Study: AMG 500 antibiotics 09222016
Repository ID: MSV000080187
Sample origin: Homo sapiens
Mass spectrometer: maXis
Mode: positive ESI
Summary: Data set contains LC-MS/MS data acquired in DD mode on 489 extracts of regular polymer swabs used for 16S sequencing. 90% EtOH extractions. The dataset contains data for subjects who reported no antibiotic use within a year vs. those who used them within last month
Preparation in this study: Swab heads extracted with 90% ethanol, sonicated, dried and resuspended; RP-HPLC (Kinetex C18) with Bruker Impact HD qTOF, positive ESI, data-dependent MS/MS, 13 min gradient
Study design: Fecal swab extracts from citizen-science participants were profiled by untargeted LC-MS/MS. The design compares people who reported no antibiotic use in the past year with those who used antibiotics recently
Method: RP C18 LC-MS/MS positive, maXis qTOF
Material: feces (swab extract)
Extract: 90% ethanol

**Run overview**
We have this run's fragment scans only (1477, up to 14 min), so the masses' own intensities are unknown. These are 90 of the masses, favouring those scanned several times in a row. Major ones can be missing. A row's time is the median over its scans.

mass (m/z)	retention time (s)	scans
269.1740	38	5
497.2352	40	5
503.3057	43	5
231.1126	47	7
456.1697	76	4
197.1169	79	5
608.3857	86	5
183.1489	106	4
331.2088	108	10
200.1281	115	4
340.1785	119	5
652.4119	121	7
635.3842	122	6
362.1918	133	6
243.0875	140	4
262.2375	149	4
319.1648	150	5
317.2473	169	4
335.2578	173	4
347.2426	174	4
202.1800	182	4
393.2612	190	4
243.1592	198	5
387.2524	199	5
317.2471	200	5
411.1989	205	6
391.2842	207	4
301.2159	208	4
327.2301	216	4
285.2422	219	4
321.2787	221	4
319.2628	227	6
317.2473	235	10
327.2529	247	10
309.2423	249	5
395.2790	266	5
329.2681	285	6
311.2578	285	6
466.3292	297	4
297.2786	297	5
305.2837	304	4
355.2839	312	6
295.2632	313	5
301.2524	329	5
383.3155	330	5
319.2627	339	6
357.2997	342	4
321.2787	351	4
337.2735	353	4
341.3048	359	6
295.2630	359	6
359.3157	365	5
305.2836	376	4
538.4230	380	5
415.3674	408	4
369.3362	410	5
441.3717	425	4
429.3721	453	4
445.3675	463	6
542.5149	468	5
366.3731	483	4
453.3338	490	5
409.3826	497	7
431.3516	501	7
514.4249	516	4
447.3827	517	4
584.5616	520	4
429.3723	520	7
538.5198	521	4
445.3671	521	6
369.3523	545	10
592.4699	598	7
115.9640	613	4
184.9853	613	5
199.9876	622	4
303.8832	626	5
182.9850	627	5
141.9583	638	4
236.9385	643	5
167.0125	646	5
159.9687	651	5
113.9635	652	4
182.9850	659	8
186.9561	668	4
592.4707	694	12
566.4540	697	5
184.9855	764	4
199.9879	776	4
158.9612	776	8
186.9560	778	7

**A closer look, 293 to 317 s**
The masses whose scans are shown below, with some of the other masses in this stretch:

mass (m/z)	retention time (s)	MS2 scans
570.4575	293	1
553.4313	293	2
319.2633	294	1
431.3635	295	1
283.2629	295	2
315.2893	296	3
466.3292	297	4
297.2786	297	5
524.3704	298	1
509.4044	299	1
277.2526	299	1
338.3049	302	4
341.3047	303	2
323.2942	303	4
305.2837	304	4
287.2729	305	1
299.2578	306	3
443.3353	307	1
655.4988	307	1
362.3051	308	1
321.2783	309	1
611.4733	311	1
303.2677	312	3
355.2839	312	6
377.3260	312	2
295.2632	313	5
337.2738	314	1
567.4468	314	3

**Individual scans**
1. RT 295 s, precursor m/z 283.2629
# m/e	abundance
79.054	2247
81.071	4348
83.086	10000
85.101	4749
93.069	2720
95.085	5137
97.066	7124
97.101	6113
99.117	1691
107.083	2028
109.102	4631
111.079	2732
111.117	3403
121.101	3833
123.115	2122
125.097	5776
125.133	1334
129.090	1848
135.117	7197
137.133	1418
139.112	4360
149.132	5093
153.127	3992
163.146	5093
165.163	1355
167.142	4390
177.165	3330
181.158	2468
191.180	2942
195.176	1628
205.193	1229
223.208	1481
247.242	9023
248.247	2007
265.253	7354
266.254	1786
The ion is C18H35O2+. (p = 1.00).
Peaks: 265.253: C18H33O+ loss of H2O; 247.242: C18H31+ loss of 2 H2O; 181.158: C12H21O+ loss of C6H14O; 167.142: C11H19O+ loss of C7H16O; 165.163: C12H21+ loss of C6H14O2; 153.127: C10H17O+ loss of C8H18O; 149.132: C11H17+; 139.112: C9H15O+ loss of C9H20O; 137.133: C10H17+ loss of C8H18O2; 135.117: C10H15+; 129.090: C7H13O2+ loss of C11H22; 125.133: C9H17+ loss of C9H18O2; 121.101: C9H13+; 111.117: C8H15+ loss of C10H20O2; 99.117: C7H15+ loss of C11H20O2; 97.101: C7H13+ loss of C11H22O2; 95.085: C7H11+ loss of C11H24O2; 93.069: C7H9+; 85.101: C6H13+ loss of C12H22O2; 83.086: C6H11+; 79.054: C6H7+

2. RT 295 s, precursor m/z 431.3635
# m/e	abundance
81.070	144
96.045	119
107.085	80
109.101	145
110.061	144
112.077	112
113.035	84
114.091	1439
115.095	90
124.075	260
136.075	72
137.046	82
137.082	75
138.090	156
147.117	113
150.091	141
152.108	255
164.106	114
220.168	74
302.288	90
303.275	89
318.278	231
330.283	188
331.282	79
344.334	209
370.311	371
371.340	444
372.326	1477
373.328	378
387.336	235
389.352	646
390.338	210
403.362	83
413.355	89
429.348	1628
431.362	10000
Best ion formula, uncertain: C27H47N2O2+. (p = 0.86).
Peaks: 431.362: C27H47N2O2+ (precursor); 389.352: C25H45N2O+ loss of C2H2O; 387.336: C25H43N2O+ loss of C2H4O; 372.326: C25H42NO+ loss of C2H5NO; 371.340: C25H43N2+ loss of C2H4O2; 370.311: C25H40NO+ loss of C2H7NO; 318.278: C21H36NO+ loss of C6H11NO; 220.168: C14H22NO+; 164.106: C10H14NO+; 150.091: C9H12NO+; 147.117: C11H15+; 138.090: C8H12NO+; 136.075: C8H10NO+; 124.075: C7H10NO+; 114.091: C6H12NO+; 113.035: C4H5N2O2+; 110.061: C6H8NO+; 109.101: C8H13+; 107.085: C8H11+; 96.045: C5H6NO+; 81.070: C6H9+

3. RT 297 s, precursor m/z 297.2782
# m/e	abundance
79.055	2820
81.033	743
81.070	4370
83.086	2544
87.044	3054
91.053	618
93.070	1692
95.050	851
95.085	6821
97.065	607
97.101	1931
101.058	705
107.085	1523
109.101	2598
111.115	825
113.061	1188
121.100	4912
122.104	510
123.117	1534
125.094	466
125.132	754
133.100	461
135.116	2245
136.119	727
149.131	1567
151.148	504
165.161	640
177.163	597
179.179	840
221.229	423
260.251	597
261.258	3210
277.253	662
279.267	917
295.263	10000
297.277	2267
The ion is C19H37O2+. (p = 1.00).
Peaks: 297.277: C19H37O2+ (precursor); 279.267: C19H35O+ loss of H2O; 261.258: C19H33+ loss of 2 H2O; 179.179: C13H23+ loss of C6H14O2; 151.148: C11H19+ loss of C8H18O2; 135.116: C10H15+; 133.100: C10H13+; 125.132: C9H17+ loss of C10H20O2; 123.117: C9H15+ loss of C10H22O2; 121.100: C9H13+; 109.101: C8H13+ loss of C11H24O2; 107.085: C8H11+; 97.101: C7H13+; 97.065: C6H9O+; 95.085: C7H11+; 95.050: C6H7O+; 93.070: C7H9+; 87.044: C4H7O2+; 83.086: C6H11+; 81.070: C6H9+; 81.033: C5H5O+; 79.055: C6H7+

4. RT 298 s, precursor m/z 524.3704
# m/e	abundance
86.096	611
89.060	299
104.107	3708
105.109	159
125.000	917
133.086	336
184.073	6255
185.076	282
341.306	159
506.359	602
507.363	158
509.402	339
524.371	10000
Fragments are those of a lysophosphatidylcholine. Mass fits LPC 18:0, C26H54NO7P, as [M+H]+.
Peaks: 524.371: C26H55NO7P+ (precursor); 506.359: C26H53NO6P+ loss of H2O; 184.073: C5H15NO4P+; 125.000: C2H6O4P+; 104.107: C5H14NO+; 86.096: C5H12N+

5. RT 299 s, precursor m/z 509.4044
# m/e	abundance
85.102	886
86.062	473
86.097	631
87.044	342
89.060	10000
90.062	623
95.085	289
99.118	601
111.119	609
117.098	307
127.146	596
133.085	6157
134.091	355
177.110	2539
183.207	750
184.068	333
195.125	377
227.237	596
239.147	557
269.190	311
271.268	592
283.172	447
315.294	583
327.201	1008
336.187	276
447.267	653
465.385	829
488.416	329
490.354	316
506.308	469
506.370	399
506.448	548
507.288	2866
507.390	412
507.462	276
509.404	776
Likely formula C27H56O8 ([M+H]+, ion C27H57O8+). This scan alone may not settle the call. (p = 0.84).
Peaks: 509.404: C27H57O8+ (precursor); 327.201: C14H31O8+ loss of C13H26; 227.237: C15H31O+; 85.102: C6H13+
Structure candidates for C27H56O8 [M+H]+, most likely first: CCCCCCCCCCCCCOCCOCCOCCOCCOCCOCCOCCO 0.22; CC(C)CCCCCCCCCCOCCOCCOCCOCCOCCOCCOCCO 0.09; not listed 0.69

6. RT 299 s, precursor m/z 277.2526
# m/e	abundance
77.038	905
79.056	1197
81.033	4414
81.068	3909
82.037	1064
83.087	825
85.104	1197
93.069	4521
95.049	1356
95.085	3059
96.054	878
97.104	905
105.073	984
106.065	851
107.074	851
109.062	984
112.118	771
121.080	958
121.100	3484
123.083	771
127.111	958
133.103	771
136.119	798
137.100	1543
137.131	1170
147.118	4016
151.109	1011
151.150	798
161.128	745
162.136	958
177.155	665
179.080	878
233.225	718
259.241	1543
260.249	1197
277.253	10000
The ion is C19H33O+.

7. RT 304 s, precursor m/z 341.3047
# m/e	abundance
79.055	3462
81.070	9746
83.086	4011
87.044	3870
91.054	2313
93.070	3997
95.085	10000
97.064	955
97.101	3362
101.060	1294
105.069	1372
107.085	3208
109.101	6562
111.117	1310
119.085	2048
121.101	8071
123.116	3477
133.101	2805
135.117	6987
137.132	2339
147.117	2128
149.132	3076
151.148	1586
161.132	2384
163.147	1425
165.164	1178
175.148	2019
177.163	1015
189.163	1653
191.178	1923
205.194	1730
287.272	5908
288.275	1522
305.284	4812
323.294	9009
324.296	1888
Likely formula C21H40O3 ([M+H]+, ion C21H41O3+). (p = 0.98).
Peaks: 323.294: C21H39O2+ loss of H2O; 305.284: C21H37O+ loss of 2 H2O; 287.272: C21H35+ loss of 3 H2O; 177.163: C13H21+; 175.148: C13H19+; 165.164: C12H21+ loss of C9H20O3; 163.147: C12H19+; 161.132: C12H17+; 151.148: C11H19+ loss of C10H22O3; 149.132: C11H17+; 147.117: C11H15+; 137.132: C10H17+; 135.117: C10H15+; 133.101: C10H13+; 123.116: C9H15+; 121.101: C9H13+; 119.085: C9H11+; 111.117: C8H15+; 109.101: C8H13+; 107.085: C8H11+; 105.069: C8H9+; 101.060: C5H9O2+; 97.101: C7H13+; 97.064: C6H9O+; 95.085: C7H11+; 93.070: C7H9+; 91.054: C7H7+; 87.044: C4H7O2+; 83.086: C6H11+; 81.070: C6H9+; 79.055: C6H7+
Structure candidates for C21H40O3 [M+H]+, most likely first: henicosa-12,15-diene-1,2,4-triol, CCCCCC=CCC=CCCCCCCCC(O)CC(O)CO 0.27; henicosa-12,15-diene-1,2,3-triol, CCCCCC=CCC=CCCCCCCCCC(O)C(O)CO 0.05; not listed 0.68

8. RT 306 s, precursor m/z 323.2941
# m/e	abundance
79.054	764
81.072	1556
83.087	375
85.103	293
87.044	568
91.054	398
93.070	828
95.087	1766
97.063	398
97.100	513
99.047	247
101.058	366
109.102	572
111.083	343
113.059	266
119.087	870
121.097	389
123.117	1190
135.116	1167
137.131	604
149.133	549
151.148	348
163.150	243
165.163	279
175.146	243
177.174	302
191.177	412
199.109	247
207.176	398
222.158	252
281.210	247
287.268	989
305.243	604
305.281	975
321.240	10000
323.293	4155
Appears at about the same time as scan 7, and together they fit one molecule, C21H40O3, as [M+H]+ there and [M+H-H2O]+ here. That would make the ion C21H39O2+.

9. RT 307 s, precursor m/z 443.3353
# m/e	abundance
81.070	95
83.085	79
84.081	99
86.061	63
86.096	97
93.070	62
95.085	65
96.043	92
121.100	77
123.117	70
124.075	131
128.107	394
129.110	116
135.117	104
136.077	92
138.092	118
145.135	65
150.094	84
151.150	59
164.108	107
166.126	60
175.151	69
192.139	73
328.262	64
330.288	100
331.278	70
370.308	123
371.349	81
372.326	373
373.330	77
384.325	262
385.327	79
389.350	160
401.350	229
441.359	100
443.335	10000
Small ions: 164.108 C10H14NO+, 138.092 C8H12NO+, 135.117 C10H15+, 128.107 C7H14NO+, 123.117 C9H15+, 95.085 C7H11+, 93.070 C7H9+, 86.096 C5H12N+, 86.061 C4H8NO+, 84.081 C5H10N+, 83.085 C6H11+, 81.070 C6H9+. Possible markers: 86.096 (leucine or isoleucine immonium), 84.081 (lysine or pipecolate immonium).

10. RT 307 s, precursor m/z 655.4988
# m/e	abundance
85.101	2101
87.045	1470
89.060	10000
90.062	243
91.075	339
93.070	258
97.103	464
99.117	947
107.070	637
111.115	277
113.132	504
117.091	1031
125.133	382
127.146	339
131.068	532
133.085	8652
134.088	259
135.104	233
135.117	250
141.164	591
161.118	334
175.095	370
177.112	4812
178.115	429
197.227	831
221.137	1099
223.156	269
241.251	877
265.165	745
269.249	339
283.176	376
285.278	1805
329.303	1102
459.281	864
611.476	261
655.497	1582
Likely formula C34H70O11 ([M+H]+, ion C34H71O11+). (p = 0.90). Class: Organooxygen compounds. This scan alone may not settle the call.
Peaks: 655.497: C34H71O11+ (precursor); 459.281: C20H43O11+ loss of C14H28; 329.303: C20H41O3+; 285.278: C18H37O2+; 265.165: C12H25O6+; 241.251: C16H33O+; 221.137: C10H21O5+; 197.227: C14H29+; 177.112: C8H17O4+; 141.164: C10H21+; 133.085: C6H13O3+; 117.091: C6H13O2+; 113.132: C8H17+; 107.070: C4H11O3+; 99.117: C7H15+; 89.060: C4H9O2+; 87.045: C4H7O2+; 85.101: C6H13+
Structure candidates for C34H70O11 [M+H]+, most likely first: CCCCCCCCCCCCCCOCCOCCOCCOCCOCCOCCOCCOCCOCCOCCO 0.42; not listed 0.58

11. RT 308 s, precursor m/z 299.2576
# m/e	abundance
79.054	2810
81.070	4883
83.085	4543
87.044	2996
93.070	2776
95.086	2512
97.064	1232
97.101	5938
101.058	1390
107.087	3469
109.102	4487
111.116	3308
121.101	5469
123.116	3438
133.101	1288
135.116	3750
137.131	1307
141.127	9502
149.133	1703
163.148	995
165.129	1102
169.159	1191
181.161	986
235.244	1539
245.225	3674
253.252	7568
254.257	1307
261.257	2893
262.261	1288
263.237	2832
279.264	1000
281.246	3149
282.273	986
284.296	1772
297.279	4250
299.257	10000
The ion is C18H35O3+. (p = 1.00).
Peaks: 299.257: C18H35O3+ (precursor); 281.246: C18H33O2+ loss of H2O; 263.237: C18H31O+ loss of 2 H2O; 253.252: C17H33O+ loss of CH2O2; 245.225: C18H29+ loss of 3 H2O; 169.159: C11H21O+ loss of C7H14O2; 163.148: C12H19+; 149.133: C11H17+; 141.127: C9H17O+ loss of C9H18O2; 135.116: C10H15+; 133.101: C10H13+; 123.116: C9H15+ loss of C9H20O3; 121.101: C9H13+; 111.116: C8H15+ loss of C10H20O3; 109.102: C8H13+ loss of C10H22O3; 97.101: C7H13+; 97.064: C6H9O+; 95.086: C7H11+; 93.070: C7H9+; 87.044: C4H7O2+; 83.085: C6H11+; 81.070: C6H9+; 79.054: C6H7+

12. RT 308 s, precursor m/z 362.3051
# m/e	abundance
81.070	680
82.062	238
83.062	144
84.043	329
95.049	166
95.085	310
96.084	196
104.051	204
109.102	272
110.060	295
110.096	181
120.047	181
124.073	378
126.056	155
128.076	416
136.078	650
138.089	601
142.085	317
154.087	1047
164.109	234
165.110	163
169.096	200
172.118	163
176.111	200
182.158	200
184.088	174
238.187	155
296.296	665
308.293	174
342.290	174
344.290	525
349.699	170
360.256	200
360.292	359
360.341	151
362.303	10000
The ion is C23H40NO2+.

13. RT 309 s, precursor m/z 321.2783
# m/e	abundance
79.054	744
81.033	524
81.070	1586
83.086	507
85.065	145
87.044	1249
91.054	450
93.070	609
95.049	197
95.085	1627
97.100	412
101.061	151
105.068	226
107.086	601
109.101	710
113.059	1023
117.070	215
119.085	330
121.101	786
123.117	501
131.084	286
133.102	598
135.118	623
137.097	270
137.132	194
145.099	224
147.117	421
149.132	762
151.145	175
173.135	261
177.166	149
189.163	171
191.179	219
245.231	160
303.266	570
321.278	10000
The ion is C21H37O2+. (p = 1.00).
Peaks: 321.278: C21H37O2+ (precursor); 191.179: C14H23+ loss of C7H14O2; 189.163: C14H21+ loss of C7H16O2; 149.132: C11H17+ loss of C10H20O2; 147.117: C11H15+ loss of C10H22O2; 137.132: C10H17+ loss of C11H20O2; 133.102: C10H13+ loss of C11H24O2; 131.084: C10H11+; 123.117: C9H15+ loss of C12H22O2; 121.101: C9H13+; 119.085: C9H11+; 117.070: C9H9+; 113.059: C6H9O2+; 109.101: C8H13+; 107.086: C8H11+; 97.100: C7H13+; 95.085: C7H11+; 95.049: C6H7O+; 93.070: C7H9+; 91.054: C7H7+; 87.044: C4H7O2+; 85.065: C5H9O+; 83.086: C6H11+; 81.070: C6H9+; 81.033: C5H5O+; 79.054: C6H7+

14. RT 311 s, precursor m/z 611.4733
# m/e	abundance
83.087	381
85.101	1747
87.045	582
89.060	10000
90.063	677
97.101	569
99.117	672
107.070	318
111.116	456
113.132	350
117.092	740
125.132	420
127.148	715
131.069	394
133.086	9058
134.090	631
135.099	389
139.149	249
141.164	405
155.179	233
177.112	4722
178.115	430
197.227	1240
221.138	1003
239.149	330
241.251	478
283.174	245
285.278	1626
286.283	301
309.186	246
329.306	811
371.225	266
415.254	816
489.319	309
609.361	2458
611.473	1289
Tentatively CCCCCCCCCCCCCCOCCOCCOCCOCCOCCOCCOCCOCCOCCO or a related isomer (C32H66O10, [M+H]+). (p = 0.51). Class: Organooxygen compounds.
Peaks: 611.473: C32H67O10+ (precursor); 415.254: C18H39O10+ loss of C14H28; 329.306: C20H41O3+; 285.278: C18H37O2+; 241.251: C16H33O+; 221.138: C10H21O5+; 197.227: C14H29+; 177.112: C8H17O4+; 141.164: C10H21+; 133.086: C6H13O3+; 127.148: C9H19+; 125.132: C9H17+; 111.116: C8H15+; 99.117: C7H15+; 97.101: C7H13+; 89.060: C4H9O2+; 87.045: C4H7O2+; 85.101: C6H13+
Structure candidates for C32H66O10 [M+H]+, most likely first: CCCCCCCCCCCCCCOCCOCCOCCOCCOCCOCCOCCOCCOCCO 0.40; not listed 0.60

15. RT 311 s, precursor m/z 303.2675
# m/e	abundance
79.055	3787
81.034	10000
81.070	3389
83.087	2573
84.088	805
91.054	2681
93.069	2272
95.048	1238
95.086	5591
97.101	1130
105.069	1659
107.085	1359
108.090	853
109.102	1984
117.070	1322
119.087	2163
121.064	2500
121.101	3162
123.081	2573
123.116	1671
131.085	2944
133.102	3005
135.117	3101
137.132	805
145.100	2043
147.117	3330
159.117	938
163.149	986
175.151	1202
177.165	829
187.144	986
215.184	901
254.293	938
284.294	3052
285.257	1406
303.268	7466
The ion is C21H35O+. (p = 1.00).
Peaks: 303.268: C21H35O+ (precursor); 285.257: C21H33+ loss of H2O; 159.117: C12H15+ loss of C9H20O; 147.117: C11H15+ loss of C10H20O; 137.132: C10H17+ loss of C11H18O; 135.117: C10H15+ loss of C11H20O; 131.085: C10H11+ loss of C11H24O; 123.116: C9H15+ loss of C12H20O; 123.081: C8H11O+ loss of C13H24; 121.101: C9H13+ loss of C12H22O; 121.064: C8H9O+ loss of C13H26; 117.070: C9H9+ loss of C12H26O; 107.085: C8H11+ loss of C13H24O; 97.101: C7H13+; 95.086: C7H11+; 95.048: C6H7O+; 93.069: C7H9+; 91.054: C7H7+; 81.070: C6H9+; 81.034: C5H5O+; 79.055: C6H7+

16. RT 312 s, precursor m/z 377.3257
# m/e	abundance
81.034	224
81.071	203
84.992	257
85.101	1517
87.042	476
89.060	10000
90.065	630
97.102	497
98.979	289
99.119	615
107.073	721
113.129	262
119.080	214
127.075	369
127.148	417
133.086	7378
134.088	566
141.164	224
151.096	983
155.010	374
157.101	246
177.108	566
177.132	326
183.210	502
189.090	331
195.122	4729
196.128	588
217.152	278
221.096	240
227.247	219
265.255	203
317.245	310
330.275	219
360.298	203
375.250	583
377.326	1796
Likely formula C21H44O5 ([M+H]+, ion C21H45O5+). (p = 0.97). Class: Organooxygen compounds.
Peaks: 377.326: C21H45O5+ (precursor); 195.122: C8H19O5+ loss of C13H26; 183.210: C13H27+ loss of C8H18O5; 151.096: C6H15O4+; 127.148: C9H19+; 97.102: C7H13+; 85.101: C6H13+
Structure candidates for C21H44O5 [M+H]+, most likely first: 2-[2-[2-(2-tridecoxyethoxy)ethoxy]ethoxy]ethanol, CCCCCCCCCCCCCOCCOCCOCCOCCO 0.43; 2-[2-[2-[2-(11-methyldodecoxy)ethoxy]ethoxy]ethoxy]ethanol, CC(C)CCCCCCCCCCOCCOCCOCCOCCO 0.05; not listed 0.52

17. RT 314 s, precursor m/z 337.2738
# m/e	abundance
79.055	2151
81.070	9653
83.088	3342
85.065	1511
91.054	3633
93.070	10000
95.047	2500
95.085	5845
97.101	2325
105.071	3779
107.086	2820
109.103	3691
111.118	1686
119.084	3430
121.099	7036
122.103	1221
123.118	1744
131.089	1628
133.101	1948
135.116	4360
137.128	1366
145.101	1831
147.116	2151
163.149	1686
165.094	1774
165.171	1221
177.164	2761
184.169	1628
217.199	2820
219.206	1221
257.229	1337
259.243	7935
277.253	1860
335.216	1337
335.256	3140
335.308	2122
The ion is C21H37O3+.

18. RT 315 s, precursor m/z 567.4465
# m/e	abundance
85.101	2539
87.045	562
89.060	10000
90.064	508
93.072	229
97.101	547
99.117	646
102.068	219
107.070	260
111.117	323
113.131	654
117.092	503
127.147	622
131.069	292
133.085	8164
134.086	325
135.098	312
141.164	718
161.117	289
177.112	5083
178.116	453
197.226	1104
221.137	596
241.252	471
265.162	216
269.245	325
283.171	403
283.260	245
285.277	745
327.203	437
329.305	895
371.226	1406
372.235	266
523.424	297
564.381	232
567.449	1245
Likely formula C30H62O9 ([M+H]+, ion C30H63O9+). (p = 0.95). Class: Organooxygen compounds.
Peaks: 567.449: C30H63O9+ (precursor); 371.226: C16H35O9+ loss of C14H28; 329.305: C20H41O3+; 285.277: C18H37O2+; 241.252: C16H33O+; 221.137: C10H21O5+; 197.226: C14H29+; 177.112: C8H17O4+; 141.164: C10H21+; 133.085: C6H13O3+; 113.131: C8H17+; 99.117: C7H15+; 97.101: C7H13+; 89.060: C4H9O2+; 85.101: C6H13+
Structure candidates for C30H62O9 [M+H]+, most likely first: CCCCCCCCCCCCCCOCCOCCOCCOCCOCCOCCOCCOCCO 0.49; not listed 0.51

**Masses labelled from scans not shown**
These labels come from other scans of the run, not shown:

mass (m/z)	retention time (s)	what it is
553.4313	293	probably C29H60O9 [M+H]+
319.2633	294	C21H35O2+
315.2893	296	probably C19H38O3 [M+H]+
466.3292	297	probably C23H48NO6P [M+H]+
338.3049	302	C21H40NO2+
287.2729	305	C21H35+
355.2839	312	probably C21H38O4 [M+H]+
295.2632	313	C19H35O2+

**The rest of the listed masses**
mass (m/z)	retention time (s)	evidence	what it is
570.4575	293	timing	probably [M+NH4]+ of the molecule that gives 553.4313 (C29H60O9)
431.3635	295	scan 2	tentatively C27H47N2O2+
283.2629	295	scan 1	C18H35O2+
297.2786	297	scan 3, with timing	probably [M+H-H2O]+ of the molecule that gives 315.2893 (C19H38O3)
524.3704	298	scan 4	LPC 18:0, C26H54NO7P [M+H]+
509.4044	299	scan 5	probably C27H56O8 [M+H]+
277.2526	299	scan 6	probably C19H33O+
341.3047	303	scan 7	probably C21H40O3 [M+H]+
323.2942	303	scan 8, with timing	probably [M+H-H2O]+ of the molecule that gives 341.3047 (C21H40O3)
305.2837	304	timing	probably [M+H-2H2O]+ of the molecule that gives 341.3047 (C21H40O3)
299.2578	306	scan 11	C18H35O3+
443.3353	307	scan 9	unknown
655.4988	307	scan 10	probably C34H70O11 [M+H]+, in a PEG-type series, so probably a contaminant
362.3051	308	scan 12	probably C23H40NO2+
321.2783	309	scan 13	C21H37O2+
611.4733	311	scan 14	tentatively CCCCCCCCCCCCCCOCCOCCOCCOCCOCCOCCOCCOCCOCCO or an isomer, C32H66O10 [M+H]+, usually a lab contaminant
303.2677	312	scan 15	C21H35O+
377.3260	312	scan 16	probably C21H44O5 [M+H]+
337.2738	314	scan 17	probably C21H37O3+
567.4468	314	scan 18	probably C30H62O9 [M+H]+, in a PEG-type series, so probably a contaminant

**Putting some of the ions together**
- At 293 s, 2 masses probably come from one molecule, C29H60O9: 553.4313 [M+H]+ and 570.4575 [M+NH4]+.
- At 296 s, 2 masses probably come from one molecule, C19H38O3: 315.2893 [M+H]+ and 297.2786 [M+H-H2O]+.
- At 303 s, 3 masses probably come from one molecule, C21H40O3: 341.3047 [M+H]+, 323.2942 [M+H-H2O]+ and 305.2837 [M+H-2H2O]+.